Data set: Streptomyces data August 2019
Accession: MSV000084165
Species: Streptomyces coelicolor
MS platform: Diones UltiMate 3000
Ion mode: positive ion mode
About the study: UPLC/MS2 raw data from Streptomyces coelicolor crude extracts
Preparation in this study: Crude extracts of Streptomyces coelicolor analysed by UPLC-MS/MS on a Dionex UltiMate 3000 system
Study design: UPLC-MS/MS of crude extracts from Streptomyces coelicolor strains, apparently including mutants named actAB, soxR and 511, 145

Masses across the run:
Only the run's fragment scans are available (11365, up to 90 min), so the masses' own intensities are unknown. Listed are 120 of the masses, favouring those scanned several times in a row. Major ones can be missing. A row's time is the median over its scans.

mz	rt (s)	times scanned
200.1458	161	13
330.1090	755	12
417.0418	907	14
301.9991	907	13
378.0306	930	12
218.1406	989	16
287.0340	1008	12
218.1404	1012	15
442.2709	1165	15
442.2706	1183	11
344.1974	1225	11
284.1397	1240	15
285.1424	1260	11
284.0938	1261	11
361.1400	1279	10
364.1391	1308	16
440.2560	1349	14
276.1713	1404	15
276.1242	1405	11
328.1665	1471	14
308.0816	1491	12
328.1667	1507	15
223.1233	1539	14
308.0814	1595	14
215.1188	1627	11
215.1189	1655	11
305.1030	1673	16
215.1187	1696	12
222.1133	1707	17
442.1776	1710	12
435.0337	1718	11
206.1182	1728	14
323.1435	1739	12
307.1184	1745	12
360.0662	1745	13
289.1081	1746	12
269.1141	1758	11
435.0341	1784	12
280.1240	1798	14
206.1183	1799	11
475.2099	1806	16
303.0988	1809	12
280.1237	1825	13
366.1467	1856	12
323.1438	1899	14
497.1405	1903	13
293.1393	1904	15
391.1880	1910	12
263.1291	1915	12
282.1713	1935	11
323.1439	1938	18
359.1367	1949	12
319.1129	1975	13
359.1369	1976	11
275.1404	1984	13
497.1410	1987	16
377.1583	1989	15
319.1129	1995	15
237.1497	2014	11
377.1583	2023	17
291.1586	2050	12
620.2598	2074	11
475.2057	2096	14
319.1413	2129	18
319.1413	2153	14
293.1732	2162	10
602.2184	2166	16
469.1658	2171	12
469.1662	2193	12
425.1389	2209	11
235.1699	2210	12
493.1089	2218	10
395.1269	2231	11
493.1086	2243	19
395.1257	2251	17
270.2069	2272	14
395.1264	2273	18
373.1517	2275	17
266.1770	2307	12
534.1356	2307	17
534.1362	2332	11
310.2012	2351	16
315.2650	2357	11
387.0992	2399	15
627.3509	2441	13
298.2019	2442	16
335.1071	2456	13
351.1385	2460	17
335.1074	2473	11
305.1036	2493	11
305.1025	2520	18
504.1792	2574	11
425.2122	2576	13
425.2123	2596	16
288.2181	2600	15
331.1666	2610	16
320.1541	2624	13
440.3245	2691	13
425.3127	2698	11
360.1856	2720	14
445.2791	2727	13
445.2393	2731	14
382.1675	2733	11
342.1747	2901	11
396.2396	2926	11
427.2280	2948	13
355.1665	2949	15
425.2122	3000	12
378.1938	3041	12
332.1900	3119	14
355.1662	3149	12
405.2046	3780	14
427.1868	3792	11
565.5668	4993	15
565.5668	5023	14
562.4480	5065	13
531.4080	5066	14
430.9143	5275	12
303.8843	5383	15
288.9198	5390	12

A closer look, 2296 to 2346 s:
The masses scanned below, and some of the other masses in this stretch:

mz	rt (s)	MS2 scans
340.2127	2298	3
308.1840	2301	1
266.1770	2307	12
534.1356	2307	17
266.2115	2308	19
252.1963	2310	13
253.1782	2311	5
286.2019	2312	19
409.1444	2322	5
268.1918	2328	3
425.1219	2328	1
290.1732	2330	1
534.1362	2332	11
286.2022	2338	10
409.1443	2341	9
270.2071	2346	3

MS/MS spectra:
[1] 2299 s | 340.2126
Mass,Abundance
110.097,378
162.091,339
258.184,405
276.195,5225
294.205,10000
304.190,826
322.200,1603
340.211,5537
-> Likely formula C18H29NO5 ([M+H]+, ion C18H30NO5+).
Peak formulas, by exact mass: m/z 258.184 C17H24NO+ | m/z 276.195 C17H26NO2+ (CH2O2 + H2O lost) | m/z 294.205 C17H28NO3+ (CH2O2 lost) | m/z 304.190 C18H26NO3+ (2 H2O lost) | m/z 322.200 C18H28NO4+ (H2O lost) | m/z 340.211 C18H30NO5+ (precursor)

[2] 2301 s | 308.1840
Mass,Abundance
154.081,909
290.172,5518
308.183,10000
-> Likely formula C15H27NO4 ([M+Na]+, ion C15H27NNaO4+). Another ion of the same compound would help confirm this.
Peak formulas, by exact mass: m/z 290.172 C15H25NNaO3+ (H2O lost) | m/z 308.183 C15H27NNaO4+ (precursor)

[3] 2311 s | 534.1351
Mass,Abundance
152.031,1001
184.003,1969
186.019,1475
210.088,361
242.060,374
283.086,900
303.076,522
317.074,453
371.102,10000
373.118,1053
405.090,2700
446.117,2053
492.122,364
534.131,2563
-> Likely formula C22H29N3O7S2 ([M+Na]+, ion C22H29N3NaO7S2+). Likely class: Carboxylic acids and derivatives.
Peak formulas, by exact mass: m/z 405.090 C17H22N2NaO4S2+ | m/z 534.131 C22H29N3NaO7S2+ (precursor)

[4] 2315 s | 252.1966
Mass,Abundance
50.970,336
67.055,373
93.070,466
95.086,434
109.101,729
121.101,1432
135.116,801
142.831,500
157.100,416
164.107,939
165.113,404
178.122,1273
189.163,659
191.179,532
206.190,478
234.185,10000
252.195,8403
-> Ion formula C15H26NO2+; adduct and structure open.
Peak formulas, by exact mass: m/z 93.070 C7H9+ | m/z 95.086 C7H11+ | m/z 109.101 C8H13+ | m/z 121.101 C9H13+ | m/z 135.116 C10H15+ | m/z 157.100 C12H13+ | m/z 164.107 C10H14NO+ (C5H12O lost) | m/z 178.122 C11H16NO+ (C4H10O lost) | m/z 189.163 C14H21+ (CH5NO2 lost) | m/z 191.179 C14H23+ (CH3NO2 lost) | m/z 206.190 C14H24N+ (CH2O2 lost) | m/z 234.185 C15H24NO+ (H2O lost) | m/z 252.195 C15H26NO2+ (precursor)

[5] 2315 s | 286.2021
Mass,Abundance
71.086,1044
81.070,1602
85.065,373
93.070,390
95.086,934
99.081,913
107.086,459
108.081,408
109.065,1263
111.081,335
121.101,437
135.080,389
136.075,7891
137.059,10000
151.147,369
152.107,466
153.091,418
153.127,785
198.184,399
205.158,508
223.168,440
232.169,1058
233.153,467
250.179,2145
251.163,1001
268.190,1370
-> Ion formula C15H28NO4+; adduct and structure open.
Peak formulas, by exact mass: m/z 71.086 C5H11+ | m/z 81.070 C6H9+ | m/z 95.086 C7H11+ | m/z 99.081 C6H11O+ | m/z 107.086 C8H11+ | m/z 108.081 C7H10N+ | m/z 109.065 C7H9O+ | m/z 121.101 C9H13+ | m/z 136.075 C8H10NO+ | m/z 137.059 C8H9O2+ | m/z 152.107 C9H14NO+ | m/z 153.091 C9H13O2+ | m/z 153.127 C10H17O+ | m/z 205.158 C14H21O+ | m/z 223.168 C14H23O2+ (CH5NO2 lost) | m/z 232.169 C15H22NO+ (3 H2O lost) | m/z 233.153 C15H21O2+ (2 H2O + NH3 lost) | m/z 250.179 C15H24NO2+ (2 H2O lost) | m/z 251.163 C15H23O3+ (H2O + NH3 lost) | m/z 268.190 C15H26NO3+ (H2O lost)

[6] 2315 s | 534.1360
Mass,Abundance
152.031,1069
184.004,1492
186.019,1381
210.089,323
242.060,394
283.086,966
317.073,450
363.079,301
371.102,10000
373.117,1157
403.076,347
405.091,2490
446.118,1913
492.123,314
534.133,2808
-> Likely formula C22H29N3O7S2 ([M+Na]+, ion C22H29N3NaO7S2+).
Peak formulas, by exact mass: m/z 405.091 C17H22N2NaO4S2+ | m/z 534.133 C22H29N3NaO7S2+ (precursor)

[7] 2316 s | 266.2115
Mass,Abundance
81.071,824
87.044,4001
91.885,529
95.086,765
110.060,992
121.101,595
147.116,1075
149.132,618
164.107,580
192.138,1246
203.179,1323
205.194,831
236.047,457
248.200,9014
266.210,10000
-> Likely formula C16H27NO2 ([M+H]+, ion C16H28NO2+).
Peak formulas, by exact mass: m/z 81.071 C6H9+ | m/z 87.044 C4H7O2+ | m/z 95.086 C7H11+ | m/z 110.060 C6H8NO+ | m/z 121.101 C9H13+ | m/z 147.116 C11H15+ | m/z 149.132 C11H17+ | m/z 164.107 C10H14NO+ | m/z 192.138 C12H18NO+ (C4H10O lost) | m/z 203.179 C15H23+ (CH5NO2 lost) | m/z 205.194 C15H25+ (CH3NO2 lost) | m/z 248.200 C16H26NO+ (H2O lost) | m/z 266.210 C16H28NO2+ (precursor)

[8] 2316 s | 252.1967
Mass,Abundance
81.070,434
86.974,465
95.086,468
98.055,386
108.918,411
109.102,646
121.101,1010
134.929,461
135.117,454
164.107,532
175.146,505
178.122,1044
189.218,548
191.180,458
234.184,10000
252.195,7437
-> Ion formula C15H26NO2+; adduct and structure open.
Peak formulas, by exact mass: m/z 81.070 C6H9+ | m/z 95.086 C7H11+ | m/z 109.102 C8H13+ | m/z 121.101 C9H13+ | m/z 135.117 C10H15+ | m/z 164.107 C10H14NO+ (C5H12O lost) | m/z 178.122 C11H16NO+ (C4H10O lost) | m/z 191.180 C14H23+ (CH3NO2 lost) | m/z 234.184 C15H24NO+ (H2O lost) | m/z 252.195 C15H26NO2+ (precursor)

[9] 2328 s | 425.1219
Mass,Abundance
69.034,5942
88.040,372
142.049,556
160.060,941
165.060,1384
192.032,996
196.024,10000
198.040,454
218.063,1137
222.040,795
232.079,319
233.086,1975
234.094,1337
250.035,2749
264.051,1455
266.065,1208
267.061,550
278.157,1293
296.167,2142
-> Formula candidates: C19H25N2O5S2+, score 0.10. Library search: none.

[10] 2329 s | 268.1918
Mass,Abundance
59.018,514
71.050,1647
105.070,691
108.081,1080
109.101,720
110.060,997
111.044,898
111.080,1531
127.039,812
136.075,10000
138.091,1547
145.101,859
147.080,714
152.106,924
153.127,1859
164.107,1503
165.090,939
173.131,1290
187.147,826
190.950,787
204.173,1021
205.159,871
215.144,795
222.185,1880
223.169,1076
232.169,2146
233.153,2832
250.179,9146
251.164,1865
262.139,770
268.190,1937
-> Ion formula C15H26NO3+; adduct and structure open.
Peak formulas, by exact mass: m/z 71.050 C4H7O+ | m/z 105.070 C8H9+ | m/z 108.081 C7H10N+ | m/z 109.101 C8H13+ | m/z 110.060 C6H8NO+ | m/z 111.044 C6H7O2+ | m/z 111.080 C7H11O+ | m/z 127.039 C6H7O3+ | m/z 136.075 C8H10NO+ | m/z 138.091 C8H12NO+ | m/z 145.101 C11H13+ | m/z 147.080 C10H11O+ | m/z 152.106 C9H14NO+ | m/z 153.127 C10H17O+ | m/z 164.107 C10H14NO+ | m/z 165.090 C10H13O2+ | m/z 173.131 C13H17+ | m/z 187.147 C14H19+ | m/z 204.173 C14H22N+ (CH2O2 + H2O lost) | m/z 205.159 C14H21O+ (CH5NO2 lost) | m/z 215.144 C15H19O+ (2 H2O + NH3 lost) | m/z 222.185 C14H24NO+ (CH2O2 lost) | m/z 223.169 C14H23O2+ (CH3NO lost) | m/z 232.169 C15H22NO+ (2 H2O lost) | m/z 233.153 C15H21O2+ (H2O + NH3 lost) | m/z 250.179 C15H24NO2+ (H2O lost) | m/z 251.164 C15H23O3+ (NH3 lost) | m/z 268.190 C15H26NO3+ (precursor)

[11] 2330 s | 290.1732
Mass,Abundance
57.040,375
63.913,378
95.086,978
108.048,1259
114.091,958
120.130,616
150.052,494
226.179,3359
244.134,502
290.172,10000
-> Likely formula C15H25NO3 ([M+Na]+, ion C15H25NNaO3+). Another ion of the same compound would help confirm this.
Peak formulas, by exact mass: m/z 95.086 C7H11+ | m/z 114.091 C6H12NO+ | m/z 150.052 C6H9NNaO2+ | m/z 290.172 C15H25NNaO3+ (precursor)

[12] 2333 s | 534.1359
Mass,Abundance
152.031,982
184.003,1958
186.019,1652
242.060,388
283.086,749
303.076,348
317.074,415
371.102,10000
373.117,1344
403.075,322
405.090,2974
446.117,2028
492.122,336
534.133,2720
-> Likely formula C22H29N3O7S2 ([M+Na]+, ion C22H29N3NaO7S2+). Likely class: Carboxylic acids and derivatives.
Peak formulas, by exact mass: m/z 405.090 C17H22N2NaO4S2+ | m/z 534.133 C22H29N3NaO7S2+ (precursor)

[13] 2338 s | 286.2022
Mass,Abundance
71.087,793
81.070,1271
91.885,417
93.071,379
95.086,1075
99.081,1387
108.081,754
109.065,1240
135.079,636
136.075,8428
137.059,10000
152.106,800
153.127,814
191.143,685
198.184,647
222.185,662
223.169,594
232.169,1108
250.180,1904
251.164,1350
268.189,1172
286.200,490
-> Ion formula C15H28NO4+; adduct and structure open.
Peak formulas, by exact mass: m/z 71.087 C5H11+ | m/z 81.070 C6H9+ | m/z 95.086 C7H11+ | m/z 99.081 C6H11O+ | m/z 108.081 C7H10N+ | m/z 109.065 C7H9O+ | m/z 135.079 C9H11O+ | m/z 136.075 C8H10NO+ | m/z 137.059 C8H9O2+ | m/z 152.106 C9H14NO+ | m/z 153.127 C10H17O+ | m/z 191.143 C13H19O+ | m/z 198.184 C12H24NO+ (C3H4O3 lost) | m/z 222.185 C14H24NO+ (CH2O2 + H2O lost) | m/z 223.169 C14H23O2+ (CH5NO2 lost) | m/z 232.169 C15H22NO+ (3 H2O lost) | m/z 250.180 C15H24NO2+ (2 H2O lost) | m/z 251.164 C15H23O3+ (H2O + NH3 lost) | m/z 268.189 C15H26NO3+ (H2O lost) | m/z 286.200 C15H28NO4+ (precursor)

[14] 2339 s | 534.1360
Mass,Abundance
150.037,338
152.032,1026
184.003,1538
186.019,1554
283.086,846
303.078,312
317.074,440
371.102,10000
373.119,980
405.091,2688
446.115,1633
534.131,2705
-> Likely formula C22H29N3O7S2 ([M+Na]+, ion C22H29N3NaO7S2+).
Peak formulas, by exact mass: m/z 405.091 C17H22N2NaO4S2+ | m/z 534.131 C22H29N3NaO7S2+ (precursor)

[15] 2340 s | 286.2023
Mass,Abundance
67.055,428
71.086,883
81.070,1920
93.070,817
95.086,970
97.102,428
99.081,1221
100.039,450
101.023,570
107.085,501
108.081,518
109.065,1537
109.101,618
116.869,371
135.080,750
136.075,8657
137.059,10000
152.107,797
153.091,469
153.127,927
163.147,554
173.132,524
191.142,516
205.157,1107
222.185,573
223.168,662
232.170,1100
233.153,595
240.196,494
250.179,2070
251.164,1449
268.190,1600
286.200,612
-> Ion formula C15H28NO4+; adduct and structure open.
Peak formulas, by exact mass: m/z 67.055 C5H7+ | m/z 71.086 C5H11+ | m/z 81.070 C6H9+ | m/z 93.070 C7H9+ | m/z 95.086 C7H11+ | m/z 97.102 C7H13+ | m/z 99.081 C6H11O+ | m/z 100.039 C4H6NO2+ | m/z 101.023 C4H5O3+ | m/z 107.085 C8H11+ | m/z 108.081 C7H10N+ | m/z 109.065 C7H9O+ | m/z 109.101 C8H13+ | m/z 135.080 C9H11O+ | m/z 136.075 C8H10NO+ | m/z 137.059 C8H9O2+ | m/z 152.107 C9H14NO+ | m/z 153.091 C9H13O2+ | m/z 153.127 C10H17O+ | m/z 163.147 C12H19+ | m/z 173.132 C13H17+ | m/z 191.142 C13H19O+ | m/z 205.157 C14H21O+ | m/z 222.185 C14H24NO+ (CH2O2 + H2O lost) | m/z 223.168 C14H23O2+ (CH5NO2 lost) | m/z 232.170 C15H22NO+ (3 H2O lost) | m/z 233.153 C15H21O2+ (2 H2O + NH3 lost) | m/z 240.196 C14H26NO2+ (CH2O2 lost) | m/z 250.179 C15H24NO2+ (2 H2O lost) | m/z 251.164 C15H23O3+ (H2O + NH3 lost) | m/z 268.190 C15H26NO3+ (H2O lost) | m/z 286.200 C15H28NO4+ (precursor)

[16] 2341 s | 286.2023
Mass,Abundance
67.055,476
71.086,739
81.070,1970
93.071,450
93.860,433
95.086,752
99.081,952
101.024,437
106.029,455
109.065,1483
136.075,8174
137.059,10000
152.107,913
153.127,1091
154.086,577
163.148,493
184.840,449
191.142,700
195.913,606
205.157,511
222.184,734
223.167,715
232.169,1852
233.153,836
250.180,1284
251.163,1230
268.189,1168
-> Ion formula C15H28NO4+; adduct and structure open.
Peak formulas, by exact mass: m/z 67.055 C5H7+ | m/z 71.086 C5H11+ | m/z 81.070 C6H9+ | m/z 93.071 C7H9+ | m/z 95.086 C7H11+ | m/z 99.081 C6H11O+ | m/z 101.024 C4H5O3+ | m/z 106.029 C6H4NO+ | m/z 109.065 C7H9O+ | m/z 136.075 C8H10NO+ | m/z 137.059 C8H9O2+ | m/z 152.107 C9H14NO+ | m/z 153.127 C10H17O+ | m/z 154.086 C8H12NO2+ | m/z 163.148 C12H19+ | m/z 191.142 C13H19O+ | m/z 205.157 C14H21O+ | m/z 222.184 C14H24NO+ (CH2O2 + H2O lost) | m/z 223.167 C14H23O2+ (CH5NO2 lost) | m/z 232.169 C15H22NO+ (3 H2O lost) | m/z 233.153 C15H21O2+ (2 H2O + NH3 lost) | m/z 250.180 C15H24NO2+ (2 H2O lost) | m/z 251.163 C15H23O3+ (H2O + NH3 lost) | m/z 268.189 C15H26NO3+ (H2O lost)

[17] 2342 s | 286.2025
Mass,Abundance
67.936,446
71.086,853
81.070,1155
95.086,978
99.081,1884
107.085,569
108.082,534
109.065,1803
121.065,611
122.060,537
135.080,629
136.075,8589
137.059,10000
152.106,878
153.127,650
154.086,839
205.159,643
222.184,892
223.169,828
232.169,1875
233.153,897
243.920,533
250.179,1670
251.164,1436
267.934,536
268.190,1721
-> Ion formula C15H28NO4+; adduct and structure open.
Peak formulas, by exact mass: m/z 71.086 C5H11+ | m/z 81.070 C6H9+ | m/z 95.086 C7H11+ | m/z 99.081 C6H11O+ | m/z 107.085 C8H11+ | m/z 108.082 C7H10N+ | m/z 109.065 C7H9O+ | m/z 121.065 C8H9O+ | m/z 122.060 C7H8NO+ | m/z 135.080 C9H11O+ | m/z 136.075 C8H10NO+ | m/z 137.059 C8H9O2+ | m/z 152.106 C9H14NO+ | m/z 153.127 C10H17O+ | m/z 154.086 C8H12NO2+ | m/z 205.159 C14H21O+ | m/z 222.184 C14H24NO+ (CH2O2 + H2O lost) | m/z 223.169 C14H23O2+ (CH5NO2 lost) | m/z 232.169 C15H22NO+ (3 H2O lost) | m/z 233.153 C15H21O2+ (2 H2O + NH3 lost) | m/z 250.179 C15H24NO2+ (2 H2O lost) | m/z 251.164 C15H23O3+ (H2O + NH3 lost) | m/z 268.190 C15H26NO3+ (H2O lost)

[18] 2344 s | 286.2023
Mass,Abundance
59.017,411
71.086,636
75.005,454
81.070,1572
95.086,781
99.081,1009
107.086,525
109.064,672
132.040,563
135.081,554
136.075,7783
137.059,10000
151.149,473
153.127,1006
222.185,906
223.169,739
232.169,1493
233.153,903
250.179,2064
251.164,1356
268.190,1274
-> Ion formula C15H28NO4+; adduct and structure open.
Peak formulas, by exact mass: m/z 71.086 C5H11+ | m/z 81.070 C6H9+ | m/z 95.086 C7H11+ | m/z 99.081 C6H11O+ | m/z 107.086 C8H11+ | m/z 109.064 C7H9O+ | m/z 135.081 C9H11O+ | m/z 136.075 C8H10NO+ | m/z 137.059 C8H9O2+ | m/z 151.149 C11H19+ | m/z 153.127 C10H17O+ | m/z 222.185 C14H24NO+ (CH2O2 + H2O lost) | m/z 223.169 C14H23O2+ (CH5NO2 lost) | m/z 232.169 C15H22NO+ (3 H2O lost) | m/z 233.153 C15H21O2+ (2 H2O + NH3 lost) | m/z 250.179 C15H24NO2+ (2 H2O lost) | m/z 251.164 C15H23O3+ (H2O + NH3 lost) | m/z 268.190 C15H26NO3+ (H2O lost)

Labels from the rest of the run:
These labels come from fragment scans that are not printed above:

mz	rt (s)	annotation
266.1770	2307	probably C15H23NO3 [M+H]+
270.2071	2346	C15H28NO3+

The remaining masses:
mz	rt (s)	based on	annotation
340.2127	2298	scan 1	probably C18H29NO5 [M+H]+
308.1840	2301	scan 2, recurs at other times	probably C15H27NO4 [M+Na]+ (perhaps background, or a peak's tail)
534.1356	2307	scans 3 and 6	probably C22H29N3O7S2 [M+Na]+
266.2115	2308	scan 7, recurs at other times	probably C16H27NO2 [M+H]+ (perhaps background, or a peak's tail)
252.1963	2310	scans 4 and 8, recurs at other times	C15H26NO2+ (perhaps background, or a peak's tail)
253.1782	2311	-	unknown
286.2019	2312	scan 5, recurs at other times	C15H28NO4+ (perhaps background, or a peak's tail)
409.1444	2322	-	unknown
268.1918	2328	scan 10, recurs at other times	C15H26NO3+ (perhaps background, or a peak's tail)
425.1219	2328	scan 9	unknown
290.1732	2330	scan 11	probably C15H25NO3 [M+Na]+
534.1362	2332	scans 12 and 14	probably C22H29N3O7S2 [M+Na]+
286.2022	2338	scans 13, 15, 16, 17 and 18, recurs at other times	C15H28NO4+ (perhaps background, or a peak's tail)
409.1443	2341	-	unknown